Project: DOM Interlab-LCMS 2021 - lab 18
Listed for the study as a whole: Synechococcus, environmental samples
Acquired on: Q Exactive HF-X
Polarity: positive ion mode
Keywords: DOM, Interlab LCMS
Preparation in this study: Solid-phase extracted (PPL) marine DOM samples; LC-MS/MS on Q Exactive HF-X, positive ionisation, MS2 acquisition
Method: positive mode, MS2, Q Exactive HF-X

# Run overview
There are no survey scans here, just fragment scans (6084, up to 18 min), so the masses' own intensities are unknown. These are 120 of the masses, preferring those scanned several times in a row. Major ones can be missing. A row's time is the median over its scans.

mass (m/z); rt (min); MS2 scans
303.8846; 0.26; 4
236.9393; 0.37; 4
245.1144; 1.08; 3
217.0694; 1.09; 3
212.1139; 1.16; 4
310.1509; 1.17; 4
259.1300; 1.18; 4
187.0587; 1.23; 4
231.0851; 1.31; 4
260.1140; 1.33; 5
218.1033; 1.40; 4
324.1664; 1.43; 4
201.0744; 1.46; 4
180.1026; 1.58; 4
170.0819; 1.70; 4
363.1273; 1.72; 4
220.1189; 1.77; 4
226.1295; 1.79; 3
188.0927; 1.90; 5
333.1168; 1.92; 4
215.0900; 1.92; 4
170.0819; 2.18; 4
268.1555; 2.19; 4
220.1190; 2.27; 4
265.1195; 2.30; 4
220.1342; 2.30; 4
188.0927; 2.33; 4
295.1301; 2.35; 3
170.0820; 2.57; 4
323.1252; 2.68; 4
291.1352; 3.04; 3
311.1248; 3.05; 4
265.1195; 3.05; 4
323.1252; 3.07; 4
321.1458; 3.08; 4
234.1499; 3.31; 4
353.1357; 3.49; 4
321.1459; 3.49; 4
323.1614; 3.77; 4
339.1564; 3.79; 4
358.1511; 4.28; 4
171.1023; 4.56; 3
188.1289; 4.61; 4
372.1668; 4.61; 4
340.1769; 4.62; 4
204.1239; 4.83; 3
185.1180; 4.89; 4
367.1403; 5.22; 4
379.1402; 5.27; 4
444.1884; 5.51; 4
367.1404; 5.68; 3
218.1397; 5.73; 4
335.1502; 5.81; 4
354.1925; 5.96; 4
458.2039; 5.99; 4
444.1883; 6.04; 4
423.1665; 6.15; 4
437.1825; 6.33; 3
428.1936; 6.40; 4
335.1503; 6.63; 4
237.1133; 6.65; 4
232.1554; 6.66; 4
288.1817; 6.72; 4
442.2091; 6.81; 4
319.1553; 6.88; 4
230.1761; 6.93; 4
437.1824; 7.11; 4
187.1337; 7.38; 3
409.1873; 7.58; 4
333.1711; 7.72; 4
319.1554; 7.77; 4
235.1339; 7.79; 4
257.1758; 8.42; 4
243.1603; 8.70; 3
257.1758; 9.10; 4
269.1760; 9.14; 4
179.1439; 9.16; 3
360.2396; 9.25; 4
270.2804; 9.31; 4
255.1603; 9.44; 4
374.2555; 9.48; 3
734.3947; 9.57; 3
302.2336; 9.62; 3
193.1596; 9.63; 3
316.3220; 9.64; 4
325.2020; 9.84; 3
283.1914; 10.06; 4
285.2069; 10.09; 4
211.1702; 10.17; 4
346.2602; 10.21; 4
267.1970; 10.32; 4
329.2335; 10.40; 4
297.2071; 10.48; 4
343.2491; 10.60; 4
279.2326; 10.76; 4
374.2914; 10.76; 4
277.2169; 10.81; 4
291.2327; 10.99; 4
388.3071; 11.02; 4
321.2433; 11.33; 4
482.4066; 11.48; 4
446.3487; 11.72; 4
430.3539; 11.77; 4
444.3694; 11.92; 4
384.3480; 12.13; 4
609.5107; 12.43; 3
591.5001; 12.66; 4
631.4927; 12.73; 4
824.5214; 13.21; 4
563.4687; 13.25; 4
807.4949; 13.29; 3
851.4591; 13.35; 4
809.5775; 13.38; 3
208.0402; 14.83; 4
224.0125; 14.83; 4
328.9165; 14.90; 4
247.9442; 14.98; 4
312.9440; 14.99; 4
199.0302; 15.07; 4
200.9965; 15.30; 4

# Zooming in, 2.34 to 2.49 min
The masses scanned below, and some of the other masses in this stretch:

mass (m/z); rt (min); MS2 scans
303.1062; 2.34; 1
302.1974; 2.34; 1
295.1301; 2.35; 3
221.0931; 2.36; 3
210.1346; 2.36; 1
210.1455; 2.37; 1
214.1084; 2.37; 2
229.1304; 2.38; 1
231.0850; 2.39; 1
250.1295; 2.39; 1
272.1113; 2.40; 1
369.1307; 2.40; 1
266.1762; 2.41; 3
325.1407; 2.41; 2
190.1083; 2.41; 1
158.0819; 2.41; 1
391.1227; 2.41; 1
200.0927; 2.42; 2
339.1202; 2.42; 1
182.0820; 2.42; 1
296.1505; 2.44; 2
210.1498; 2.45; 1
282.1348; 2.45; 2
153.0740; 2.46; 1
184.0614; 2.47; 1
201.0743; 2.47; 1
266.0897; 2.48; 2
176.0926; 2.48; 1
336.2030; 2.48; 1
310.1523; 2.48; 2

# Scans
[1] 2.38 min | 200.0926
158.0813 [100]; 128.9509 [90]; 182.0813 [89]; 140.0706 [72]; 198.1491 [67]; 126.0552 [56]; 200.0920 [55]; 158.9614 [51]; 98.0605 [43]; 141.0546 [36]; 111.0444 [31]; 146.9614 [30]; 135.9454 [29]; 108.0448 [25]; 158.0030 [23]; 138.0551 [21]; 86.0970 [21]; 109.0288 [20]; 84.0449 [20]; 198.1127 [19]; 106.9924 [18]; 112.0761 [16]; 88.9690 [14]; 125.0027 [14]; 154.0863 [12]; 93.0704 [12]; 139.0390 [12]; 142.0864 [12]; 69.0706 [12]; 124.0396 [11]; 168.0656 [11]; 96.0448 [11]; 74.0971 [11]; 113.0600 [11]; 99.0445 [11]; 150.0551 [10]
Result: Ion formula C9H14NO4+; adduct and structure open. Estimated probability 0.98.
Peak assignments: 200.0920 precursor; 182.0813 C9H12NO3+ (H2O lost); 168.0656 C8H10NO3+ (CH4O lost); 158.0813 C7H12NO3+ (C2H2O lost); 154.0863 C8H12NO2+ (CH2O2 lost); 150.0551 C8H8NO2+; 142.0864 C7H12NO2+ (C2H2O2 lost); 141.0546 C7H9O3+ (C2H5NO lost); 140.0706 C7H10NO2+ (C2H4O2 lost); 139.0390 C7H7O3+ (C2H7NO lost); 138.0551 C7H8NO2+ (C2H6O2 lost); 126.0552 C6H8NO2+ (C3H6O2 lost); 124.0396 C6H6NO2+ (C3H8O2 lost); 113.0600 C6H9O2+ (C3H5NO2 lost); 112.0761 C6H10NO+ (C3H4O3 lost); 111.0444 C6H7O2+ (C3H7NO2 lost); 109.0288 C6H5O2+ (C3H9NO2 lost); 108.0448 C6H6NO+ (C3H8O3 lost); 99.0445 C5H7O2+ (C4H7NO2 lost); 98.0605 C5H8NO+ (C4H6O3 lost); 96.0448 C5H6NO+ (C4H8O3 lost); 93.0704 C7H9+ (C2H5NO4 lost); 86.0970 C5H12N+ (C4H2O4 lost); 84.0449 C4H6NO+ (C5H8O3 lost); 69.0706 C5H9+ (C4H5NO4 lost)

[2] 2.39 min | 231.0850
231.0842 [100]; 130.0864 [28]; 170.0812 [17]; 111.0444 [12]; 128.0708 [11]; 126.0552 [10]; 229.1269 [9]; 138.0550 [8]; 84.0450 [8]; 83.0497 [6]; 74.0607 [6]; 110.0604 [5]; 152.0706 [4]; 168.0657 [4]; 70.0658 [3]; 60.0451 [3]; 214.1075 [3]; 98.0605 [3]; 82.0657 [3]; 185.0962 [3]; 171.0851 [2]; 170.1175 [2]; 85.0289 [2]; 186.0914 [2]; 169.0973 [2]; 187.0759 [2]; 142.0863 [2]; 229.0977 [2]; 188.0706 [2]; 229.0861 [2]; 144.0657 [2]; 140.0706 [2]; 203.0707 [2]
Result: Small ions: 98.0605 C5H8NO+, 85.0289 C4H5O2+, 84.0450 C4H6NO+, 83.0497 C5H7O+, 82.0657 C5H8N+, 74.0607 C3H8NO+, 70.0658 C4H8N+, 60.0451 C2H6NO+. Possible markers: 84.0450 (glutamate or glutamine fragment). Formula: undetermined. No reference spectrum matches.

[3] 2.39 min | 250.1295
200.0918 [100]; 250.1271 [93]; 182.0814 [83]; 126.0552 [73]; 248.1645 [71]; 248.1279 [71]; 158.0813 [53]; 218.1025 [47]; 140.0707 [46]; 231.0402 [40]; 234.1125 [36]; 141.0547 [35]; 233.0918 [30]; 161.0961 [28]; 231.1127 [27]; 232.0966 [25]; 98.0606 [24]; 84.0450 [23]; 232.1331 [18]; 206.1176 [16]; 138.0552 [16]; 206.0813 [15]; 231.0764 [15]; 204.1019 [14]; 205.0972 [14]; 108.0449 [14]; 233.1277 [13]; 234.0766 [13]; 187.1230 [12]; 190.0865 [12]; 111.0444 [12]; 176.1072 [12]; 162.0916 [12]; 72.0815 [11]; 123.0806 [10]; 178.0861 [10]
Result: C10H20NO6+; most likely C10H19NO6 as [M+H]+. No structure assigned. Estimated probability 0.93.
Peak assignments: 250.1271 precursor; 218.1025 C9H16NO5+ (CH4O lost); 200.0918 C9H14NO4+; 182.0814 C9H12NO3+; 178.0861 C10H12NO2+; 158.0813 C7H12NO3+ (C3H8O3 lost); 141.0547 C7H9O3+; 140.0707 C7H10NO2+; 138.0552 C7H8NO2+; 126.0552 C6H8NO2+; 123.0806 C8H11O+; 111.0444 C6H7O2+; 108.0449 C6H6NO+; 98.0606 C5H8NO+ (C5H12O5 lost); 84.0450 C4H6NO+ (C6H14O5 lost); 72.0815 C4H10N+ (C6H10O6 lost)

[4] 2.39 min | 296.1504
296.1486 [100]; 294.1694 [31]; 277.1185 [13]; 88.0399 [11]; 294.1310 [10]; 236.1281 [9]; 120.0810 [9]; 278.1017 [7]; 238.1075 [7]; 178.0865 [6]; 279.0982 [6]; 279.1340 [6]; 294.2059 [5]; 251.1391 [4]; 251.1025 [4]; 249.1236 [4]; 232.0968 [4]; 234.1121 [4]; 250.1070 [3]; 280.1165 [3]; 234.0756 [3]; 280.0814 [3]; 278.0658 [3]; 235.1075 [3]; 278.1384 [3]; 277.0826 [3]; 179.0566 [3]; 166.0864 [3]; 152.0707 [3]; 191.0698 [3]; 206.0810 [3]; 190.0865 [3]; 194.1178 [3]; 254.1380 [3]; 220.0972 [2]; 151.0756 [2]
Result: Best ion formula, uncertain: C15H22NO5+. The call may need more than this one scan.

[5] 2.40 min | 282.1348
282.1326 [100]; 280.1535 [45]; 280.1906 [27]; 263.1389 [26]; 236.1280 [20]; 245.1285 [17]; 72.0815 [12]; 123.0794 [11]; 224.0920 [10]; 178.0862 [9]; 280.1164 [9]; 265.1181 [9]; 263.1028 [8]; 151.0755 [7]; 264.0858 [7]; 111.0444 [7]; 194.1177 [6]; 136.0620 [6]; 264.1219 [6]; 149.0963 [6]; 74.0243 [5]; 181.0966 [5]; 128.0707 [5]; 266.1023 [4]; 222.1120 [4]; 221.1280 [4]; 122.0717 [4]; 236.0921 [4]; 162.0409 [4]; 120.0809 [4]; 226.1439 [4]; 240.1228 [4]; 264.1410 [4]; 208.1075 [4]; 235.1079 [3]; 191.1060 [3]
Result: Neutral losses: CH2O2 to 236.1280. Small ions: 122.0717 C6H8N3+, 120.0809 C8H10N+, 74.0243 C2H4NO2+, 72.0815 C4H10N+. Formula: undetermined. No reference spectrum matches.

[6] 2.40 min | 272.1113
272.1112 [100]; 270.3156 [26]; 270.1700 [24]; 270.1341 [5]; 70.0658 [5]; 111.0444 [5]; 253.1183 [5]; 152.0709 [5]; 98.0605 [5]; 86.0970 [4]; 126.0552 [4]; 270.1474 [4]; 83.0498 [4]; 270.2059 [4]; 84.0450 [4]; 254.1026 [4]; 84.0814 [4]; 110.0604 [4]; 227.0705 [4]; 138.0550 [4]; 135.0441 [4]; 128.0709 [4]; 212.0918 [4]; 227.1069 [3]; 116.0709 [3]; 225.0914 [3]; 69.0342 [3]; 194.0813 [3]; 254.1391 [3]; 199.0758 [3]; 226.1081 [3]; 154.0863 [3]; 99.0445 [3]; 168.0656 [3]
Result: Appears at about the same time as scan 3, and together they fit one molecule, C10H19NO6, as [M+H]+ there and [M+Na]+ here. That would make the ion C10H19NNaO6+.

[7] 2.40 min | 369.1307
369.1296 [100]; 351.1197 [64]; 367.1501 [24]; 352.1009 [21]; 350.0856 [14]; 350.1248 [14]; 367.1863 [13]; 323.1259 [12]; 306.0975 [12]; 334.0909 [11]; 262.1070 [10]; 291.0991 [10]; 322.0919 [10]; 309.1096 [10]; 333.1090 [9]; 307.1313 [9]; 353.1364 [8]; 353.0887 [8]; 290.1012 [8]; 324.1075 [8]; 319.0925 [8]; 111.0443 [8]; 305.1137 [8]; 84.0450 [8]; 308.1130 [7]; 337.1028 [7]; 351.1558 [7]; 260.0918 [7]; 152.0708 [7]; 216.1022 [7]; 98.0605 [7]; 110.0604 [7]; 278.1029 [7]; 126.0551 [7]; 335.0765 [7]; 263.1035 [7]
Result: Best ion formula, uncertain: C16H21N2O8+. Estimated probability 0.82.
Peak assignments: 369.1296 precursor; 351.1197 C16H19N2O7+ (H2O lost); 337.1028 C15H17N2O7+ (CH4O lost); 333.1090 C16H17N2O6+ (2 H2O lost); 324.1075 C15H18NO7+ (CH3NO lost); 323.1259 C15H19N2O6+ (CH2O2 lost); 322.0919 C15H16NO7+ (CH5NO lost); 319.0925 C15H15N2O6+; 309.1096 C14H17N2O6+ (C2H4O2 lost); 308.1130 C15H18NO6+ (CH3NO2 lost); 307.1313 C15H19N2O5+ (CH2O3 lost); 306.0975 C15H16NO6+ (CH5NO2 lost); 305.1137 C15H17N2O5+ (CH2O2 + H2O lost); 291.0991 C14H15N2O5+ (C2H6O3 lost); 290.1012 C12H18O8+•; 278.1029 C14H16NO5+ (C2H5NO3 lost); 263.1035 C13H15N2O4+ (C3H6O4 lost); 262.1070 C14H16NO4+ (C2H5NO4 lost); 260.0918 C14H14NO4+ (C2H7NO4 lost); 216.1022 C13H14NO2+ (C3H7NO6 lost); 152.0708 C8H10NO2+; 126.0551 C6H8NO2+; 111.0443 C6H7O2+; 110.0604 C6H8NO+; 98.0605 C5H8NO+; 84.0450 C4H6NO+

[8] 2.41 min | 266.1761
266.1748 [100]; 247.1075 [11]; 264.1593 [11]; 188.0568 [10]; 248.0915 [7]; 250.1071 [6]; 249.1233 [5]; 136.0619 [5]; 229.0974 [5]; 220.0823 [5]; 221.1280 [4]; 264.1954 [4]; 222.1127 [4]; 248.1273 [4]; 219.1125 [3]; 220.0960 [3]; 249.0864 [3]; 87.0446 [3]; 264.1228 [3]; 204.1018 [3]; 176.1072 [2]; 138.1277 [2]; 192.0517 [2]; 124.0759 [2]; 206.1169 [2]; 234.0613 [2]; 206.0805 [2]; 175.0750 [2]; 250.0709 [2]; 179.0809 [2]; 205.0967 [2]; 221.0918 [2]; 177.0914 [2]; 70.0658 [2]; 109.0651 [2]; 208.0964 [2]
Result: Best ion formula, uncertain: C15H24NO3+.

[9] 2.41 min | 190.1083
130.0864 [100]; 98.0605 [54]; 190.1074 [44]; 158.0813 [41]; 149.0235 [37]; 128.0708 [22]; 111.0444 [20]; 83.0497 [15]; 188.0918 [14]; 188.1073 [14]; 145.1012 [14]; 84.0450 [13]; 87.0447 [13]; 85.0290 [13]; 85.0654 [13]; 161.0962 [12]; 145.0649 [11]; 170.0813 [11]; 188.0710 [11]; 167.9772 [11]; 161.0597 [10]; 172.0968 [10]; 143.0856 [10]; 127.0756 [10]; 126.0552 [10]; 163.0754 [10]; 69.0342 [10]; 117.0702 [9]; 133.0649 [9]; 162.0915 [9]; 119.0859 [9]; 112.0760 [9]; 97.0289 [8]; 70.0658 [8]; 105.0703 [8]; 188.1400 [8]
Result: Ion formula C8H16NO4+; adduct and structure open. Estimated probability 1.00.
Peak assignments: 190.1074 precursor; 172.0968 C8H14NO3+ (H2O lost); 158.0813 C7H12NO3+ (CH4O lost); 130.0864 C6H12NO2+ (C2H4O2 lost); 128.0708 C6H10NO2+ (C2H6O2 lost); 127.0756 C7H11O2+ (CH5NO2 lost); 126.0552 C6H8NO2+; 112.0760 C6H10NO+ (C2H6O3 lost); 111.0444 C6H7O2+; 98.0605 C5H8NO+ (C3H8O3 lost); 97.0289 C5H5O2+; 87.0447 C4H7O2+ (C4H9NO2 lost); 85.0654 C5H9O+ (C3H7NO3 lost); 85.0290 C4H5O2+ (C4H11NO2 lost); 84.0450 C4H6NO+ (C4H10O3 lost); 83.0497 C5H7O+ (C3H9NO3 lost); 70.0658 C4H8N+ (C4H8O4 lost); 69.0342 C4H5O+ (C4H11NO3 lost)

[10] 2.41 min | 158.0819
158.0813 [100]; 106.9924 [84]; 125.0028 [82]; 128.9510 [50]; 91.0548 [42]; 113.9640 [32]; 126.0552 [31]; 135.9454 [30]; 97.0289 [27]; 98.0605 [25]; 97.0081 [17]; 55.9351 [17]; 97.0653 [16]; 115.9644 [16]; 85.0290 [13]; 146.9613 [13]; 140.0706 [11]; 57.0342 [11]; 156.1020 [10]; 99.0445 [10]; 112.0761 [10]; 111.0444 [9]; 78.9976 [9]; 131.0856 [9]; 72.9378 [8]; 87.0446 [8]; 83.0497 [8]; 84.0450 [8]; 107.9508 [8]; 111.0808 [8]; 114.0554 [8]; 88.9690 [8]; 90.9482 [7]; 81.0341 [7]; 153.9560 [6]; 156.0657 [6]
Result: C7H12NO3+; most likely C7H11NO3 as [M+H]+. No structure assigned.

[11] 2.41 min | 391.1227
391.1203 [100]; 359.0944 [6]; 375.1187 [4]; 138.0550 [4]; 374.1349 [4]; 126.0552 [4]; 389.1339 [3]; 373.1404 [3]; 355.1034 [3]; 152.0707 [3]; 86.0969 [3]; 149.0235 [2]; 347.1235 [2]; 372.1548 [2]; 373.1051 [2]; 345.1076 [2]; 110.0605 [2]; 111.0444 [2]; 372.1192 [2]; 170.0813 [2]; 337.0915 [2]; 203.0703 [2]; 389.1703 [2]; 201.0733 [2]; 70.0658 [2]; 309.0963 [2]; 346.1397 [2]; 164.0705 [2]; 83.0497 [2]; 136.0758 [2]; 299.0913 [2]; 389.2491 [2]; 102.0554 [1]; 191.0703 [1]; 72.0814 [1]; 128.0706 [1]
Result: Neutral losses: 3 H2O to 337.0915. Small ions: 110.0605 C6H8NO+, 102.0554 C4H8NO2+, 86.0969 C5H12N+, 83.0497 C5H7O+, 72.0814 C4H10N+, 70.0658 C4H8N+. Possible markers: 86.0969 (leucine or isoleucine immonium), 70.0658 (proline immonium). Formula: undetermined. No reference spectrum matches.

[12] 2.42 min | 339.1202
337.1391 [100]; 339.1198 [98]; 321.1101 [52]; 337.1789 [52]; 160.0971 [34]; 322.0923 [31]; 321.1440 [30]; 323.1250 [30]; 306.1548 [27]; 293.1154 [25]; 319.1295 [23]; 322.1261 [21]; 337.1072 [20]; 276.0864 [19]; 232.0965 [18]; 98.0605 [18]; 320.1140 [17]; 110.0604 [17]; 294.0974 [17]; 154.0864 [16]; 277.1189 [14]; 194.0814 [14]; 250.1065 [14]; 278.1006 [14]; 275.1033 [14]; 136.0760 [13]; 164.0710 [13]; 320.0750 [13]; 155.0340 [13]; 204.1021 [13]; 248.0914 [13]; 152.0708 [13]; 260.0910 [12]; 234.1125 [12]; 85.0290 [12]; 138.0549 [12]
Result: Best ion formula, uncertain: C15H19N2O7+. Estimated probability 0.57.
Structure candidates for C15H18N2O7 [M+H]+, most likely first: COc1cc(N2C(=O)NC(CCC(=O)O)C2=O)cc(OC)c1OC, p=0.14; something else, p=0.86
Peak assignments: 339.1198 precursor; 322.0923 C15H16NO7+ (NH3 lost); 321.1101 C15H17N2O6+ (H2O lost); 294.0974 C14H16NO6+ (CH3NO lost); 293.1154 C14H17N2O5+ (CH2O2 lost); 277.1189 C14H17N2O4+ (CH2O3 lost); 276.0864 C14H14NO5+ (CH5NO2 lost); 275.1033 C14H15N2O4+ (CH2O2 + H2O lost); 260.0910 C11H16O7+•; 248.0914 C13H14NO4+ (C2H5NO3 lost); 234.1125 C13H16NO3+ (C2H3NO4 lost); 232.0965 C13H14NO3+ (C2H5NO4 lost); 204.1021 C12H14NO2+ (C3H5NO5 lost); 194.0814 C10H12NO3+ (C5H7NO4 lost); 164.0710 C9H10NO2+ (C6H9NO5 lost); 160.0971 C7H14NO3+ (C8H5NO4 lost); 155.0340 C7H7O4+ (C8H12N2O3 lost); 154.0864 C8H12NO2+ (C7H7NO5 lost); 152.0708 C8H10NO2+ (C7H9NO5 lost); 138.0549 C7H8NO2+; 136.0760 C8H10NO+; 110.0604 C6H8NO+; 98.0605 C5H8NO+; 85.0290 C4H5O2+

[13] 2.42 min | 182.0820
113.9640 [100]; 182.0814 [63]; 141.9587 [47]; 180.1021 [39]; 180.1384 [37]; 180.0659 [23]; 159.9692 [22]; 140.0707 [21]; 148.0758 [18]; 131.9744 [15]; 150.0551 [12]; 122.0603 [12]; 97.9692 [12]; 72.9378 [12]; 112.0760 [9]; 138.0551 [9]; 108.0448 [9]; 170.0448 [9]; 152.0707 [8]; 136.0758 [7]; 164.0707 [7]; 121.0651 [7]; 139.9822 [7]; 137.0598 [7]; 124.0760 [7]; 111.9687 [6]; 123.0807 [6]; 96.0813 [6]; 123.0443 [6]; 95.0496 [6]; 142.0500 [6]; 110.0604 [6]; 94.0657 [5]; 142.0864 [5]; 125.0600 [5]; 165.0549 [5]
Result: Best ion formula, uncertain: C9H12NO3+.

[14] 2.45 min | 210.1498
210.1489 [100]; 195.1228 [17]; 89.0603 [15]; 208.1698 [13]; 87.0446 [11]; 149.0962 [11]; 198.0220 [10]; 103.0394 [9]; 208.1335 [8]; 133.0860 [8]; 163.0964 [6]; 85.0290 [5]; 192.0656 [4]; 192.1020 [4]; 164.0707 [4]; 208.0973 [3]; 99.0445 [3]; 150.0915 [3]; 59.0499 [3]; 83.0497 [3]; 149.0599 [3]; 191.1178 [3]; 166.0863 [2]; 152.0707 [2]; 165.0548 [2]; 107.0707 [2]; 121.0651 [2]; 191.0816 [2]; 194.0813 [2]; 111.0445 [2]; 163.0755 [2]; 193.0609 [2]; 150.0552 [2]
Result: C12H20NO2+; most likely C12H19NO2 as [M+H]+. No structure assigned.

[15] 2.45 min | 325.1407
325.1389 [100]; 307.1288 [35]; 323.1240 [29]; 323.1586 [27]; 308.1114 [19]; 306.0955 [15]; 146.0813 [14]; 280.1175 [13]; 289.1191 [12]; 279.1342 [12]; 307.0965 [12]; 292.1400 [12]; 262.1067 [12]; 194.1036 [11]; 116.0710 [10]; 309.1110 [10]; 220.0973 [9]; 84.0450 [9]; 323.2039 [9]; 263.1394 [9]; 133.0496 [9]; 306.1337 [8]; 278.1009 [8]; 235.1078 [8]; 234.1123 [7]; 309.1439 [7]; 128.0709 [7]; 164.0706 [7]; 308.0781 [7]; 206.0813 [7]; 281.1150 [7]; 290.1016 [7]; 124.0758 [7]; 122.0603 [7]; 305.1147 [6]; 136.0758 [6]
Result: Ion formula C15H21N2O6+; adduct and structure open. Estimated probability 0.91.
Peak assignments: 325.1389 precursor; 307.1288 C15H19N2O5+ (H2O lost); 289.1191 C15H17N2O4+ (2 H2O lost); 281.1150 C13H17N2O5+ (C2H4O lost); 280.1175 C14H18NO5+ (CH3NO lost); 279.1342 C14H19N2O4+ (CH2O2 lost); 263.1394 C14H19N2O3+ (CH2O3 lost); 235.1078 C12H15N2O3+ (C3H6O3 lost); 234.1123 C13H16NO3+ (C2H5NO3 lost); 220.0973 C12H14NO3+ (C3H7NO3 lost); 206.0813 C11H12NO3+ (C4H9NO3 lost); 194.1036 C7H16NO5+ (C8H5NO lost); 164.0706 C9H10NO2+ (C6H11NO4 lost); 146.0813 C6H12NO3+ (C9H9NO3 lost); 136.0758 C8H10NO+ (C7H11NO5 lost); 133.0496 C5H9O4+ (C10H12N2O2 lost); 128.0709 C6H10NO2+ (C9H11NO4 lost); 124.0758 C7H10NO+; 122.0603 C7H8NO+; 116.0710 C5H10NO2+; 84.0450 C4H6NO+

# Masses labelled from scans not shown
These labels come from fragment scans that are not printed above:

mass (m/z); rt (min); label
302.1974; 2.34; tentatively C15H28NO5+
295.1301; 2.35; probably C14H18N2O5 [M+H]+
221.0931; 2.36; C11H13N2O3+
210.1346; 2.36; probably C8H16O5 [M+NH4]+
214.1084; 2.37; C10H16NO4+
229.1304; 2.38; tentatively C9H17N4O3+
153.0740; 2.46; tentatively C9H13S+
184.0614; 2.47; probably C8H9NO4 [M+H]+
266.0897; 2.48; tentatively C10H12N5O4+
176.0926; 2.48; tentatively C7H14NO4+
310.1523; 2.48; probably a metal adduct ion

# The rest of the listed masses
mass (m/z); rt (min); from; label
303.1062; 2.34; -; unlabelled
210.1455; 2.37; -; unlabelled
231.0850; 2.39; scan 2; unlabelled
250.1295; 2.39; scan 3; probably C10H19NO6 [M+H]+
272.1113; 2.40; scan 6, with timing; probably [M+Na]+ of the molecule that gives 250.1295 (C10H19NO6)
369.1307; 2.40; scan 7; tentatively C16H21N2O8+
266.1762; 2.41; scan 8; tentatively C15H24NO3+
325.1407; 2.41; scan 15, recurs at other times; C15H21N2O6+ (perhaps background, or a peak's tail)
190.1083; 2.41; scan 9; C8H16NO4+
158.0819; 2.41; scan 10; probably C7H11NO3 [M+H]+
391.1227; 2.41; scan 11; unlabelled
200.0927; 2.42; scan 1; C9H14NO4+
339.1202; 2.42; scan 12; tentatively C15H19N2O7+
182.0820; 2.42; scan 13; tentatively C9H12NO3+
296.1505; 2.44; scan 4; tentatively C15H22NO5+
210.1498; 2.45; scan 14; probably C12H19NO2 [M+H]+
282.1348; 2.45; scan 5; unlabelled
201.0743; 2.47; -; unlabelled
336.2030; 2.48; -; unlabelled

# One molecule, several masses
- At 2.39 min, 2 masses probably come from one molecule, C10H19NO6: 250.1295 [M+H]+ and 272.1113 [M+Na]+.